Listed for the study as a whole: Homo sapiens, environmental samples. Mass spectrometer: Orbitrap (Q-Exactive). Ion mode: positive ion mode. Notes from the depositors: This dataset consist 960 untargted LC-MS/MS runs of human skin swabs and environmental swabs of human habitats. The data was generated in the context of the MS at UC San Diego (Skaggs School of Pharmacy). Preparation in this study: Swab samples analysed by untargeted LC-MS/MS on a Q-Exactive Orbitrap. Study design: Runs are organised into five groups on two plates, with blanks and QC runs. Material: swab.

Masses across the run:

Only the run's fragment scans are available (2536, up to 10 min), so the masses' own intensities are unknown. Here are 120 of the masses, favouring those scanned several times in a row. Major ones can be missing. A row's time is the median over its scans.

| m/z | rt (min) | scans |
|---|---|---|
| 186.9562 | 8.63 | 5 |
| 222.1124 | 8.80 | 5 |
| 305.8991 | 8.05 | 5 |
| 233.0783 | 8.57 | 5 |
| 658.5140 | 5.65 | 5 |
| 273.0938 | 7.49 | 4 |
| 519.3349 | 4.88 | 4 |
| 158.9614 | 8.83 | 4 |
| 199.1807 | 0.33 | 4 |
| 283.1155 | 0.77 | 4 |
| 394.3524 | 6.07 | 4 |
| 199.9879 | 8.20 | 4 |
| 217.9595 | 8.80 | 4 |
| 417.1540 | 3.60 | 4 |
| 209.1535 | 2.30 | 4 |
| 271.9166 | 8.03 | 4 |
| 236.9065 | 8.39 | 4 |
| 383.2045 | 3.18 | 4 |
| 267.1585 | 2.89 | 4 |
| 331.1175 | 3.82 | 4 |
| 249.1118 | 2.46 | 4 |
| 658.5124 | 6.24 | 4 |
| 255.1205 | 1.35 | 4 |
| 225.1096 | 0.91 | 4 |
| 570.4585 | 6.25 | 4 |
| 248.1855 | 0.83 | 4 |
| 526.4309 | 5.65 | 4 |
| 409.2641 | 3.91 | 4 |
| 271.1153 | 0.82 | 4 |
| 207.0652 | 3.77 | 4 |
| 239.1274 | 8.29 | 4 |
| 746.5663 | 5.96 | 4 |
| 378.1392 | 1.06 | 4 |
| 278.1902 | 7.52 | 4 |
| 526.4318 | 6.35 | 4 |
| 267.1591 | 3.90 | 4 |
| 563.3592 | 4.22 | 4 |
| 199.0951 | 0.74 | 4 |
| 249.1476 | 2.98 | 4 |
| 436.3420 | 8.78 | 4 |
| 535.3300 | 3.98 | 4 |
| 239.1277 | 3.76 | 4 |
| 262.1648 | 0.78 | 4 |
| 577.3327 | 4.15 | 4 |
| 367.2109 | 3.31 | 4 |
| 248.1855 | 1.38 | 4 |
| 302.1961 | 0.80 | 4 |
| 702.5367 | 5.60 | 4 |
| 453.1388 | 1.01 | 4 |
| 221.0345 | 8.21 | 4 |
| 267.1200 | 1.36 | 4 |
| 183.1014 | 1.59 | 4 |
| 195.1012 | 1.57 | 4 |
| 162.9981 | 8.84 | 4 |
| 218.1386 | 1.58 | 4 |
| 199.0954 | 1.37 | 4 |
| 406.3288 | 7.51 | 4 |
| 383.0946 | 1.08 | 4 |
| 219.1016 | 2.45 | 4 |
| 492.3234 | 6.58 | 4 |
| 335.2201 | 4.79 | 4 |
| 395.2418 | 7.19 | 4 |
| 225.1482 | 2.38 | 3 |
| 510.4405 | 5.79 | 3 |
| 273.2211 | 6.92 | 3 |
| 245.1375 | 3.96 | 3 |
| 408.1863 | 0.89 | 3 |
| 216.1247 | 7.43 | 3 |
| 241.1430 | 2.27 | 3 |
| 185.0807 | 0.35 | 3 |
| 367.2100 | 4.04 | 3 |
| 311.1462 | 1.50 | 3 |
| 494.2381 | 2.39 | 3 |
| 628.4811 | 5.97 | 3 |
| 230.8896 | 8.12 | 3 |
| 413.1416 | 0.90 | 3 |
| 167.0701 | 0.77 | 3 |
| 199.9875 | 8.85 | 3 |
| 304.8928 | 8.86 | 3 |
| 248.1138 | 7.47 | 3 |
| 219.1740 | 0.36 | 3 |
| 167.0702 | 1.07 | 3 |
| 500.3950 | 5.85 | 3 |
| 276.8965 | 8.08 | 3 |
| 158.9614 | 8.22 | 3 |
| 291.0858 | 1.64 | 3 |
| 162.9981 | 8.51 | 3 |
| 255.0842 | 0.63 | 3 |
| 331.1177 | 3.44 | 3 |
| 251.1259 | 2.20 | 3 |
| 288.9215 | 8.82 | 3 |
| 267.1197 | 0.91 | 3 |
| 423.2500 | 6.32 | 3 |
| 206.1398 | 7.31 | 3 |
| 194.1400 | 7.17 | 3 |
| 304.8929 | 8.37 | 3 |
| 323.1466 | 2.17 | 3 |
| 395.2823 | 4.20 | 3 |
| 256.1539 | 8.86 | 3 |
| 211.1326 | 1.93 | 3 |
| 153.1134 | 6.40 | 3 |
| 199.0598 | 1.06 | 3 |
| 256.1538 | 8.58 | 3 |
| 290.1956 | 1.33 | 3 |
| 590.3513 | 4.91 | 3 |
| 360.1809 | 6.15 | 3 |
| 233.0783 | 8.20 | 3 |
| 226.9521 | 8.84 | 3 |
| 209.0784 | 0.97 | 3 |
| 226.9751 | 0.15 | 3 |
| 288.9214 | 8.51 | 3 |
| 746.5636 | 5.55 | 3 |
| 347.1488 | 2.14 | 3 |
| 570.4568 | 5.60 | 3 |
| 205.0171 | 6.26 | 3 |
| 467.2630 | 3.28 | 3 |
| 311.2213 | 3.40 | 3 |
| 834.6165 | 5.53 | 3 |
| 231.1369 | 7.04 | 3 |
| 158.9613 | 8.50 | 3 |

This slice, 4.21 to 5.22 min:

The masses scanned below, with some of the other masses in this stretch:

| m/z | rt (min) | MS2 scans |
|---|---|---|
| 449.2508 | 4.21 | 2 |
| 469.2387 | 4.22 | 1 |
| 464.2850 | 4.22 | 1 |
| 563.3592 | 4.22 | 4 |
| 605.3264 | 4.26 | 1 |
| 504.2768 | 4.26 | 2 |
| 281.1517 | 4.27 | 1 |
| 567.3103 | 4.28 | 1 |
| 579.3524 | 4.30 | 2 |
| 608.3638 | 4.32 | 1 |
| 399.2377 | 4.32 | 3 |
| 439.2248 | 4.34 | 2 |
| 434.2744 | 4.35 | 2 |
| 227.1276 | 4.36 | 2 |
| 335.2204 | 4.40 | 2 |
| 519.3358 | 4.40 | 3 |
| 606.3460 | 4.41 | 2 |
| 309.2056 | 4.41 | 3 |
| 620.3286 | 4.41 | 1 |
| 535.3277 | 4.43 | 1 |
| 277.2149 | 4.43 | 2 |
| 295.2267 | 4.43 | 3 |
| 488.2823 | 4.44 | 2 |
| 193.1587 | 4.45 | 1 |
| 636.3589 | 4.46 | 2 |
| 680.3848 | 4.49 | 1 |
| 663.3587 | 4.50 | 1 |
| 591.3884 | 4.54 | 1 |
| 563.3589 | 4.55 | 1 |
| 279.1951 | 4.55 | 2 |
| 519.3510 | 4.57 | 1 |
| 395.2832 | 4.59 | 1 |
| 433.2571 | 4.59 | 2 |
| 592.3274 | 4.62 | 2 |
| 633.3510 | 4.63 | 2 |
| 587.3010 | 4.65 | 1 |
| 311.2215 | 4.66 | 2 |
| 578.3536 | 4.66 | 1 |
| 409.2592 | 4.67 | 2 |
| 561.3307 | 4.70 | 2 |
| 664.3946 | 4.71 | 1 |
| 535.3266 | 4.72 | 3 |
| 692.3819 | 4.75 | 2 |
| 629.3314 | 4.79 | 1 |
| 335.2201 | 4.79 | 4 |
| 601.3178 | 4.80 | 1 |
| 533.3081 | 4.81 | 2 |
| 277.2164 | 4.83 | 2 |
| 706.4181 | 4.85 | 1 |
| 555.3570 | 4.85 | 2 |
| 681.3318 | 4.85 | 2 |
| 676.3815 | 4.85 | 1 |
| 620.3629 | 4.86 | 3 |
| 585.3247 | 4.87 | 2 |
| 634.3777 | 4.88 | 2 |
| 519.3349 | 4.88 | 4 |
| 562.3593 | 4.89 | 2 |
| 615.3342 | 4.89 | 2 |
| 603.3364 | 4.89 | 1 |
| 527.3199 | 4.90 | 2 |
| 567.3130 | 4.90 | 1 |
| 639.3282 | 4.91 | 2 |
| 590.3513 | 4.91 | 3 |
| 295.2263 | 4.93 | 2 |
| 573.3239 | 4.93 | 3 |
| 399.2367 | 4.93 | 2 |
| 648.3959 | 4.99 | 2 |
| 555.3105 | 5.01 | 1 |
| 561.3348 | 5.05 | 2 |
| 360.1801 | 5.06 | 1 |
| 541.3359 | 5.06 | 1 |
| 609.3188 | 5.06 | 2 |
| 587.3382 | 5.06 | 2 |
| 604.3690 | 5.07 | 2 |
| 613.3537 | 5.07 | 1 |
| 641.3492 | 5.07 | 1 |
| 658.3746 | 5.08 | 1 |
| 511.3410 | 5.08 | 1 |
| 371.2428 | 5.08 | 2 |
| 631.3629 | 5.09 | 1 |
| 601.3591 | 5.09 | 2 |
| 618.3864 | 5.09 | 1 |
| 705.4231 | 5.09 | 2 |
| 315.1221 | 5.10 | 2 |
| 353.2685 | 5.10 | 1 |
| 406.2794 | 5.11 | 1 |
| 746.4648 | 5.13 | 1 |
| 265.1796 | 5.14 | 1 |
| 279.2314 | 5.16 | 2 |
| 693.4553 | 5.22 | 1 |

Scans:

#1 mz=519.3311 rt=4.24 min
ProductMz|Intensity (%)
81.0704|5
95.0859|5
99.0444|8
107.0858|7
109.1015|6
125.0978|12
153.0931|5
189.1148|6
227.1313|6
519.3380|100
Small ions: 109.1015 C8H13+, 107.0858 C8H11+, 99.0444 C5H7O2+, 95.0859 C7H11+, 81.0704 C6H9+.

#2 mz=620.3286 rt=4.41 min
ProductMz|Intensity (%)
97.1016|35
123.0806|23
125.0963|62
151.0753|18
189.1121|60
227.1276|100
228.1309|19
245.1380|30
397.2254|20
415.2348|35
Small ions: 97.1016 C7H13+. Candidate ion formulas, none certain: C33H47N3NaO7+, score 0.26.

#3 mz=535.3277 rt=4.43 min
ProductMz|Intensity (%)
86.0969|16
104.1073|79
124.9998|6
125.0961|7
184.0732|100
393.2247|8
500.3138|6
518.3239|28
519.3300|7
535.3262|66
Small ions: 104.1073 C5H14NO+, 86.0969 C5H12N+.

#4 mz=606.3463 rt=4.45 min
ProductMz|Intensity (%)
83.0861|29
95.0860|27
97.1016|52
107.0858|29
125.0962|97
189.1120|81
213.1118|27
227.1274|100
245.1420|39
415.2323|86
Fragment formulas: 415.2323 C21H35O8+, 227.1274 C12H19O4+, 189.1120 C9H17O4+, 97.1016 C7H13+. Best ion formula, uncertain: C29H52NO12+. Estimated probability 0.81.

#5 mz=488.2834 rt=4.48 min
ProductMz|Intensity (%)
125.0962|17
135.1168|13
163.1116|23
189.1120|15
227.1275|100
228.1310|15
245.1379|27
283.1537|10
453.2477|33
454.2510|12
Neutral losses: H2O + NH3 to 453.2477. Small ions: 163.1116 C11H15O+, 135.1168 C10H15+. Candidate ion formulas, none certain: C24H42NO9+, score 0.16.

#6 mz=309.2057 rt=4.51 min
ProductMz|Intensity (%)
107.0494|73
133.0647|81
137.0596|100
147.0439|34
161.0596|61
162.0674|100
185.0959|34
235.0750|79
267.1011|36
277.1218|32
Peaks explained: 137.0596 C8H9O2+, 133.0647 C9H9O+, 107.0494 C7H7O+. Best ion formula, uncertain: C18H29O4+. Estimated probability 0.79.

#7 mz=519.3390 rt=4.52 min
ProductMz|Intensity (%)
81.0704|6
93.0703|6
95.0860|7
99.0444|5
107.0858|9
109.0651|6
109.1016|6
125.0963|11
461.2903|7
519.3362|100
Small ions: 109.0651 C7H9O+, 107.0858 C8H11+, 95.0860 C7H11+, 93.0703 C7H9+, 81.0704 C6H9+.

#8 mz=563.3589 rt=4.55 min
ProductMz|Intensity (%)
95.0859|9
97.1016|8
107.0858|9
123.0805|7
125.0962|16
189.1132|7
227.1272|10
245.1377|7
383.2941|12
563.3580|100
Best ion formula, uncertain: C32H51O8+. A better scan would help confirm this. Estimated probability 0.68.

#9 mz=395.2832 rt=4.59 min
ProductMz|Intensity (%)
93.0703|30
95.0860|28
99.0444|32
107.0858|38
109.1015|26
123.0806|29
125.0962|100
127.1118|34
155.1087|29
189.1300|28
Small ions: 127.1118 C8H15O+, 107.0858 C8H11+, 99.0444 C5H7O2+, 95.0860 C7H11+, 93.0703 C7H9+.

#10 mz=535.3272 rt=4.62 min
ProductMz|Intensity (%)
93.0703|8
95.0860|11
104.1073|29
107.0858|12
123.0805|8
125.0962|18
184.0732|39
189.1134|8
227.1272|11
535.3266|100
Small ions: 107.0858 C8H11+, 104.1073 C5H14NO+, 95.0860 C7H11+, 93.0703 C7H9+. Candidate ion formulas, none certain: C31H43N4O4+, score 0.28.

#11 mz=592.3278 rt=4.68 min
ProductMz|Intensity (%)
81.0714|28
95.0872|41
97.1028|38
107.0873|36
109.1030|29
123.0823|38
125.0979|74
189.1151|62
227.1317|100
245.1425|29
Unassigned.

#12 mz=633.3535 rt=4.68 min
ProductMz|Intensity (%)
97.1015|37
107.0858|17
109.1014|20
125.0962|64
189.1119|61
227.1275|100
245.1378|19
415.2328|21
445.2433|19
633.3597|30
Small ions: 109.1014 C8H13+, 107.0858 C8H11+, 97.1015 C7H13+.

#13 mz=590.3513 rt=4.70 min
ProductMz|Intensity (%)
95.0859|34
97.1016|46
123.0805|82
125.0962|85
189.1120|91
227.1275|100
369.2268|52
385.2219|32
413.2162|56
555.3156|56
Neutral losses: H2O + NH3 to 555.3156. Fragments: 555.3156 C29H47O10+, 413.2162 C21H33O8+, 369.2268 C20H33O6+, 227.1275 C12H19O4+, 189.1120 C9H17O4+, 97.1016 C7H13+. Best ion formula, uncertain: C29H52NO11+. Estimated probability 0.67.

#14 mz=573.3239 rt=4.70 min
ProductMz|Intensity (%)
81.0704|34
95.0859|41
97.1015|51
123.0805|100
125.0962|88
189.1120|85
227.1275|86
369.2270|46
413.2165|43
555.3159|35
Neutral losses: H2O to 555.3159. Small ions: 97.1015 C7H13+, 95.0859 C7H11+, 81.0704 C6H9+. Candidate ion formulas, none certain: C29H49O11+, score 0.40; C27H50NaO11+, score 0.32.

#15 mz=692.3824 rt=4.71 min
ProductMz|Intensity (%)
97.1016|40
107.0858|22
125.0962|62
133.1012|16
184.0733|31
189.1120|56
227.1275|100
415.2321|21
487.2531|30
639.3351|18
Small ions: 107.0858 C8H11+, 97.1016 C7H13+. Candidate ion formulas, none certain: C33H58NO14+, score 0.11.

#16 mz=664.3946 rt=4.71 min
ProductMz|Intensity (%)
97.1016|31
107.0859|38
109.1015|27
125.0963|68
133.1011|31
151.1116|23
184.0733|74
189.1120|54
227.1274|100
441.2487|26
Assigned ions: 227.1274 C12H19O4+, 189.1120 C9H17O4+, 184.0733 C5H15NO4P+, 109.1015 C8H13+, 107.0859 C8H11+, 97.1016 C7H13+. Level 3: PC 28:7 | C36H58NO8P | [M+H]+. Sum composition; the individual chains are not resolved.

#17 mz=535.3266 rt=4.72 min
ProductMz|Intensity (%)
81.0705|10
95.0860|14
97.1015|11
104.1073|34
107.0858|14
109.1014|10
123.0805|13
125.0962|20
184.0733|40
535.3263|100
Small ions: 109.1014 C8H13+, 107.0858 C8H11+, 104.1073 C5H14NO+, 97.1015 C7H13+, 95.0860 C7H11+. Candidate ion formulas, none certain: C31H43N4O4+, score 0.13.

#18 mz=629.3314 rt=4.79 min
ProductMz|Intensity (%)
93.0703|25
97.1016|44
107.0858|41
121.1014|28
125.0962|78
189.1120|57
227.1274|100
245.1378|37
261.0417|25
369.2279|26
Candidate ion formulas, none certain: C35H49O10+, score 0.71. The first would be C35H48O10 as [M+H]+. If C35H49O10+: fragments: 227.1274 C12H19O4+, 189.1120 C9H17O4+.

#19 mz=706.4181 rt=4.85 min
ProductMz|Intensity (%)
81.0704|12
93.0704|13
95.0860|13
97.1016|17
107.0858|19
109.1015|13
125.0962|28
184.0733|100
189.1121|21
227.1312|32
Small ions: 109.1015 C8H13+, 107.0858 C8H11+, 97.1016 C7H13+, 95.0860 C7H11+, 93.0704 C7H9+.

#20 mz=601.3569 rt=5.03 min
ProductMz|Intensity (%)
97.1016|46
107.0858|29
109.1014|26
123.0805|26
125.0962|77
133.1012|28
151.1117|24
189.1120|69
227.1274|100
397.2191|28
The ion is C31H53O11+. Another ion of the same compound would help confirm this. Estimated probability 0.91.

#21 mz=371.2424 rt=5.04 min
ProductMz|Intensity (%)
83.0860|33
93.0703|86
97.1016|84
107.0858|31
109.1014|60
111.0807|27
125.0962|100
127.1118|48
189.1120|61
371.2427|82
Assigned product ions: 189.1120 C9H17O4+, 109.1014 C8H13+, 97.1016 C7H13+, 93.0703 C7H9+. Best ion formula, uncertain: C20H35O6+. Estimated probability 0.88.

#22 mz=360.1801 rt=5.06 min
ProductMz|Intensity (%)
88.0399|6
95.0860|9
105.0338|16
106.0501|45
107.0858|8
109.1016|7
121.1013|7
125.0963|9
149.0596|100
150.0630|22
Best ion formula, uncertain: C20H26NO5+. A better scan would help confirm this. Estimated probability 0.69.

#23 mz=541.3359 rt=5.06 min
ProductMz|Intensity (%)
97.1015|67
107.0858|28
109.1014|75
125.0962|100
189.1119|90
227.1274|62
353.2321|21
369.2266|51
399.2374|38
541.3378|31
Candidate ion formulas, none certain: C29H49O9+, score 0.88. If C29H49O9+: fragments: 227.1274 C12H19O4+, 189.1119 C9H17O4+, 109.1014 C8H13+, 97.1015 C7H13+.

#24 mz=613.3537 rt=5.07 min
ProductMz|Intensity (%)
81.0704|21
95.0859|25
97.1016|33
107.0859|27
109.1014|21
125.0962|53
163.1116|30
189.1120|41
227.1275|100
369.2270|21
Small ions: 163.1116 C11H15O+, 107.0859 C8H11+, 97.1016 C7H13+, 95.0859 C7H11+, 81.0704 C6H9+. Candidate ion formulas, none certain: C39H49O6+, score 0.49.

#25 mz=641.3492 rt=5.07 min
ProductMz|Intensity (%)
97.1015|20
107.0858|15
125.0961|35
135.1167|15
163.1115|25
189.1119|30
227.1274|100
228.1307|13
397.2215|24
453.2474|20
Best ion formula, uncertain: C33H53O12+. A better scan would help confirm this. Estimated probability 0.53.

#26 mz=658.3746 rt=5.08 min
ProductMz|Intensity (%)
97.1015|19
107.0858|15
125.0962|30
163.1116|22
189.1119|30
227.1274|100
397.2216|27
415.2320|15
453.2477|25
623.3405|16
Neutral losses: H2O + NH3 to 623.3405. Small ions: 107.0858 C8H11+, 97.1015 C7H13+.

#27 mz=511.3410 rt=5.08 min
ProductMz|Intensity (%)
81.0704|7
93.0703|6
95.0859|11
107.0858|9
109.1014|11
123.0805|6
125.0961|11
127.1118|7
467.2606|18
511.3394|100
Fragment formulas: 127.1118 C8H15O+, 109.1014 C8H13+, 107.0858 C8H11+, 95.0859 C7H11+, 93.0703 C7H9+, 81.0704 C6H9+. Best ion formula, uncertain: C30H48NaO5+. Estimated probability 0.62.

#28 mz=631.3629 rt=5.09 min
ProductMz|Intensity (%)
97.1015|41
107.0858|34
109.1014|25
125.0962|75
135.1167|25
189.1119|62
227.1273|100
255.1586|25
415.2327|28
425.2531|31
Small ions: 135.1167 C10H15+, 109.1014 C8H13+, 107.0858 C8H11+, 97.1015 C7H13+.

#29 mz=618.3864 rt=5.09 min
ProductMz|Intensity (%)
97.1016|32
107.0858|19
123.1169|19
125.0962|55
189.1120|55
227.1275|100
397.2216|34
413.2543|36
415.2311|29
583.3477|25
Peaks explained: 413.2543 C22H37O7+, 397.2216 C21H33O7+, 227.1275 C12H19O4+, 189.1120 C9H17O4+. Best ion formula, uncertain: C31H56NO11+.

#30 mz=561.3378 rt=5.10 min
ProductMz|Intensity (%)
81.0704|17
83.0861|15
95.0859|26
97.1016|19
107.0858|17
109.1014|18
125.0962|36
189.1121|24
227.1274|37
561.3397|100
C30H50NaO8+; most likely C30H50O8 as [M+Na]+. No structure assigned. A better scan would help confirm this. Estimated probability 0.79.

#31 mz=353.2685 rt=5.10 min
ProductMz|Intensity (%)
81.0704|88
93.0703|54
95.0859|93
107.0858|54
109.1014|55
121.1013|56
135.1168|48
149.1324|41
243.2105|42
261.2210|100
Fragment formulas: 261.2210 C18H29O+, 95.0859 C7H11+. A weak lead: MG 18:3, C21H36O4, [M+H]+. Estimated probability 0.56.

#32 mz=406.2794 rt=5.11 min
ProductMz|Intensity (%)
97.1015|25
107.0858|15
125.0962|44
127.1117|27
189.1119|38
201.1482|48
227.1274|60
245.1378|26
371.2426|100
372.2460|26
Neutral losses: H2O + NH3 to 371.2426. Peaks explained: 371.2426 C20H35O6+, 245.1378 C12H21O5+, 201.1482 C11H21O3+, 189.1119 C9H17O4+, 127.1117 C8H15O+, 97.1015 C7H13+. Best ion formula, uncertain: C20H40NO7+.

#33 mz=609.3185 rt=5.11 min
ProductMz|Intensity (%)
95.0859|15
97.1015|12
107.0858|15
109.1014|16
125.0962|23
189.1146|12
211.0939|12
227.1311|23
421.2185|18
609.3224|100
Small ions: 109.1014 C8H13+, 107.0858 C8H11+, 97.1015 C7H13+, 95.0859 C7H11+.

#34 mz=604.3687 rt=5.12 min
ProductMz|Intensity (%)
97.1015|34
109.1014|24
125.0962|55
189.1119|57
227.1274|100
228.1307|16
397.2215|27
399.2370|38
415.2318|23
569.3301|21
Fragments: 227.1274 C12H19O4+, 189.1119 C9H17O4+. Best ion formula, uncertain: C30H54NO11+.

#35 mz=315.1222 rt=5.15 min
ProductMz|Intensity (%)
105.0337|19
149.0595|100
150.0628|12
Fragments: 149.0595 C9H9O2+, 105.0337 C7H5O+. Likely Diethylene glycol dibenzoate, O=C(OCCOCCOC(=O)c1ccccc1)c1ccccc1 or a close isomer (C18H18O5, [M+H]+). Estimated probability 0.89.
Structure candidates for C18H18O5 [M+H]+, most likely first: Diethylene glycol dibenzoate, O=C(OCCOCCOC(=O)c1ccccc1)c1ccccc1, p=0.42; something else, p=0.58

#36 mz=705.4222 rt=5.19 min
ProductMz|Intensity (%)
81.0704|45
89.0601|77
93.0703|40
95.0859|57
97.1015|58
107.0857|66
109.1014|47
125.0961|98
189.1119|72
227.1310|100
Best ion formula, uncertain: C39H61O11+. Another ion of the same compound would help confirm this. Estimated probability 0.50.

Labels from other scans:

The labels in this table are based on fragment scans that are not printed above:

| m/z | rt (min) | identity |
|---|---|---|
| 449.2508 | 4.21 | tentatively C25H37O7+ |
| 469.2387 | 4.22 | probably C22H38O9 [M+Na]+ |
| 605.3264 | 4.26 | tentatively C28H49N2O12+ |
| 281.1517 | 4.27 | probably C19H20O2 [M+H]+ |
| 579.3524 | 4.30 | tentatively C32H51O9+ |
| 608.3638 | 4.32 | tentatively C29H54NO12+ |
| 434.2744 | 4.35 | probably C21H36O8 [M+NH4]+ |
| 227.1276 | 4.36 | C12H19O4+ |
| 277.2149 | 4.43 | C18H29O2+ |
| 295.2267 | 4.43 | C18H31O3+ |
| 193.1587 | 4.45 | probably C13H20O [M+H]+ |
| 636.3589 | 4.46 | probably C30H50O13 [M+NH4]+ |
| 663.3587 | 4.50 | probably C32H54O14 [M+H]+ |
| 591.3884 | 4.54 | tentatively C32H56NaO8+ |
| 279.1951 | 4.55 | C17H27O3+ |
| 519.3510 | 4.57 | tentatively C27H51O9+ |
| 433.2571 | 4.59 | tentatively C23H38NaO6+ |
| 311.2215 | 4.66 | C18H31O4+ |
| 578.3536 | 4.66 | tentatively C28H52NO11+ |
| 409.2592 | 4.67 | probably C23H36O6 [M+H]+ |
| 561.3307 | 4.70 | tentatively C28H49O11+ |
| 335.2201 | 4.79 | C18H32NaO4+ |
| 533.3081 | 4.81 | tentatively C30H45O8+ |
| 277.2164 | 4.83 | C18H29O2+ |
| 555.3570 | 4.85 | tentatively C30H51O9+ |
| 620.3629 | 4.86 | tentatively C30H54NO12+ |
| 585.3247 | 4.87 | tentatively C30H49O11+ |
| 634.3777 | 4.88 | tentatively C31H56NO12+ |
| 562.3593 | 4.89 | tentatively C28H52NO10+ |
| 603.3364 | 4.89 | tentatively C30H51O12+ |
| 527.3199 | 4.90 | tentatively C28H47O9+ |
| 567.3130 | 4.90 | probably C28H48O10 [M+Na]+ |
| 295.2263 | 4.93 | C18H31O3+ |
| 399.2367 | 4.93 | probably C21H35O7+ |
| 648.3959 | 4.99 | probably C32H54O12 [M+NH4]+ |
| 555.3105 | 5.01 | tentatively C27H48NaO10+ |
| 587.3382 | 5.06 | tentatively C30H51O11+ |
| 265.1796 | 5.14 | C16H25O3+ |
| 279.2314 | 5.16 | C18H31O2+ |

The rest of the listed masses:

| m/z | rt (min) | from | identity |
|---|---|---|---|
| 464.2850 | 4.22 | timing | probably [M+NH4]+ of the molecule that gives 469.2387 (C22H38O9) |
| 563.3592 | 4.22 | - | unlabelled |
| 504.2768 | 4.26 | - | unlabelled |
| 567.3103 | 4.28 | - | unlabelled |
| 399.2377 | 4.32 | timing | probably [M+H-H2O]+ of the molecule that gives 434.2744 (C21H36O8) |
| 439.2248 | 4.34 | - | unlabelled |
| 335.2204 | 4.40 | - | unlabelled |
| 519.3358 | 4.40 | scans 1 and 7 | unlabelled |
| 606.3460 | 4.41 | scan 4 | tentatively C29H52NO12+ |
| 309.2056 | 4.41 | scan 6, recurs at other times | tentatively C18H29O4+ (perhaps background, or a peak's tail) |
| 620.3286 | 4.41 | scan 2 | unlabelled |
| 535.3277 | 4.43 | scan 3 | unlabelled |
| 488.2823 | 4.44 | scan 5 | unlabelled |
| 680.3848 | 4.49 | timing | probably [M+NH4]+ of the molecule that gives 663.3587 (C32H54O14) |
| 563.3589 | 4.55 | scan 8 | tentatively C32H51O8+ |
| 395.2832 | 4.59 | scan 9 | unlabelled |
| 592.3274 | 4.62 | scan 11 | unlabelled |
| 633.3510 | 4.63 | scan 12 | unlabelled |
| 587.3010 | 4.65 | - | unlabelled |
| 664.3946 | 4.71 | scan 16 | PC 28:7, C36H58NO8P [M+H]+ |
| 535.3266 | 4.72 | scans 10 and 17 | unlabelled |
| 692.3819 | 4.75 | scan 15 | unlabelled |
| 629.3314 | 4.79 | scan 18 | unlabelled |
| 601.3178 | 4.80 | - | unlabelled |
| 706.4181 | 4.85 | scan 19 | unlabelled |
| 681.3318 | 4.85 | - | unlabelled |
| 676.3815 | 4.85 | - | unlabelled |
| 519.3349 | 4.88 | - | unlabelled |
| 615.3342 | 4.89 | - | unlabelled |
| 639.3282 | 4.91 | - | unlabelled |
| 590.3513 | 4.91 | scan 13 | tentatively C29H52NO11+ |
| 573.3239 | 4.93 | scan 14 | unlabelled |
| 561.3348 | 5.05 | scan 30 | probably C30H50O8 [M+Na]+ |
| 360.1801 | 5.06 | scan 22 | tentatively C20H26NO5+ |
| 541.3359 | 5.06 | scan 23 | unlabelled |
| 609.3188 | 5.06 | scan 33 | unlabelled |
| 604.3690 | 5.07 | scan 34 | tentatively C30H54NO11+ |
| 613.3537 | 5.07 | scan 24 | unlabelled |
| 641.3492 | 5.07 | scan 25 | tentatively C33H53O12+ |
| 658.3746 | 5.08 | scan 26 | unlabelled |
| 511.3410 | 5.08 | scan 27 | tentatively C30H48NaO5+ |
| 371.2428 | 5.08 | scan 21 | tentatively C20H35O6+ |
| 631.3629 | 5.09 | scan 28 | unlabelled |
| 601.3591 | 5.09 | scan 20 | probably C31H53O11+ |
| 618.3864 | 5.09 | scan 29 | tentatively C31H56NO11+ |
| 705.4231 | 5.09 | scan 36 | tentatively C39H61O11+ |
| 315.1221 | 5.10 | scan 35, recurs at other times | likely Diethylene glycol dibenzoate or an isomer, C18H18O5 [M+H]+, usually a lab contaminant (perhaps background, or a peak's tail) |
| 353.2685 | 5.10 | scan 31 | tentatively MG 18:3, C21H36O4 [M+H]+ |
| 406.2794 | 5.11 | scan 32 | tentatively C20H40NO7+ |
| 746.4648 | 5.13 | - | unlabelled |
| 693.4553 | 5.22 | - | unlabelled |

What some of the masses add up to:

- At 4.22 min, 2 masses probably come from one molecule, C22H38O9: 469.2387 [M+Na]+ and 464.2850 [M+NH4]+.
- At 4.35 min, 2 masses probably come from one molecule, C21H36O8: 434.2744 [M+NH4]+ and 399.2377 [M+H-H2O]+.
- At 4.50 min, 2 masses probably come from one molecule, C32H54O14: 663.3587 [M+H]+ and 680.3848 [M+NH4]+.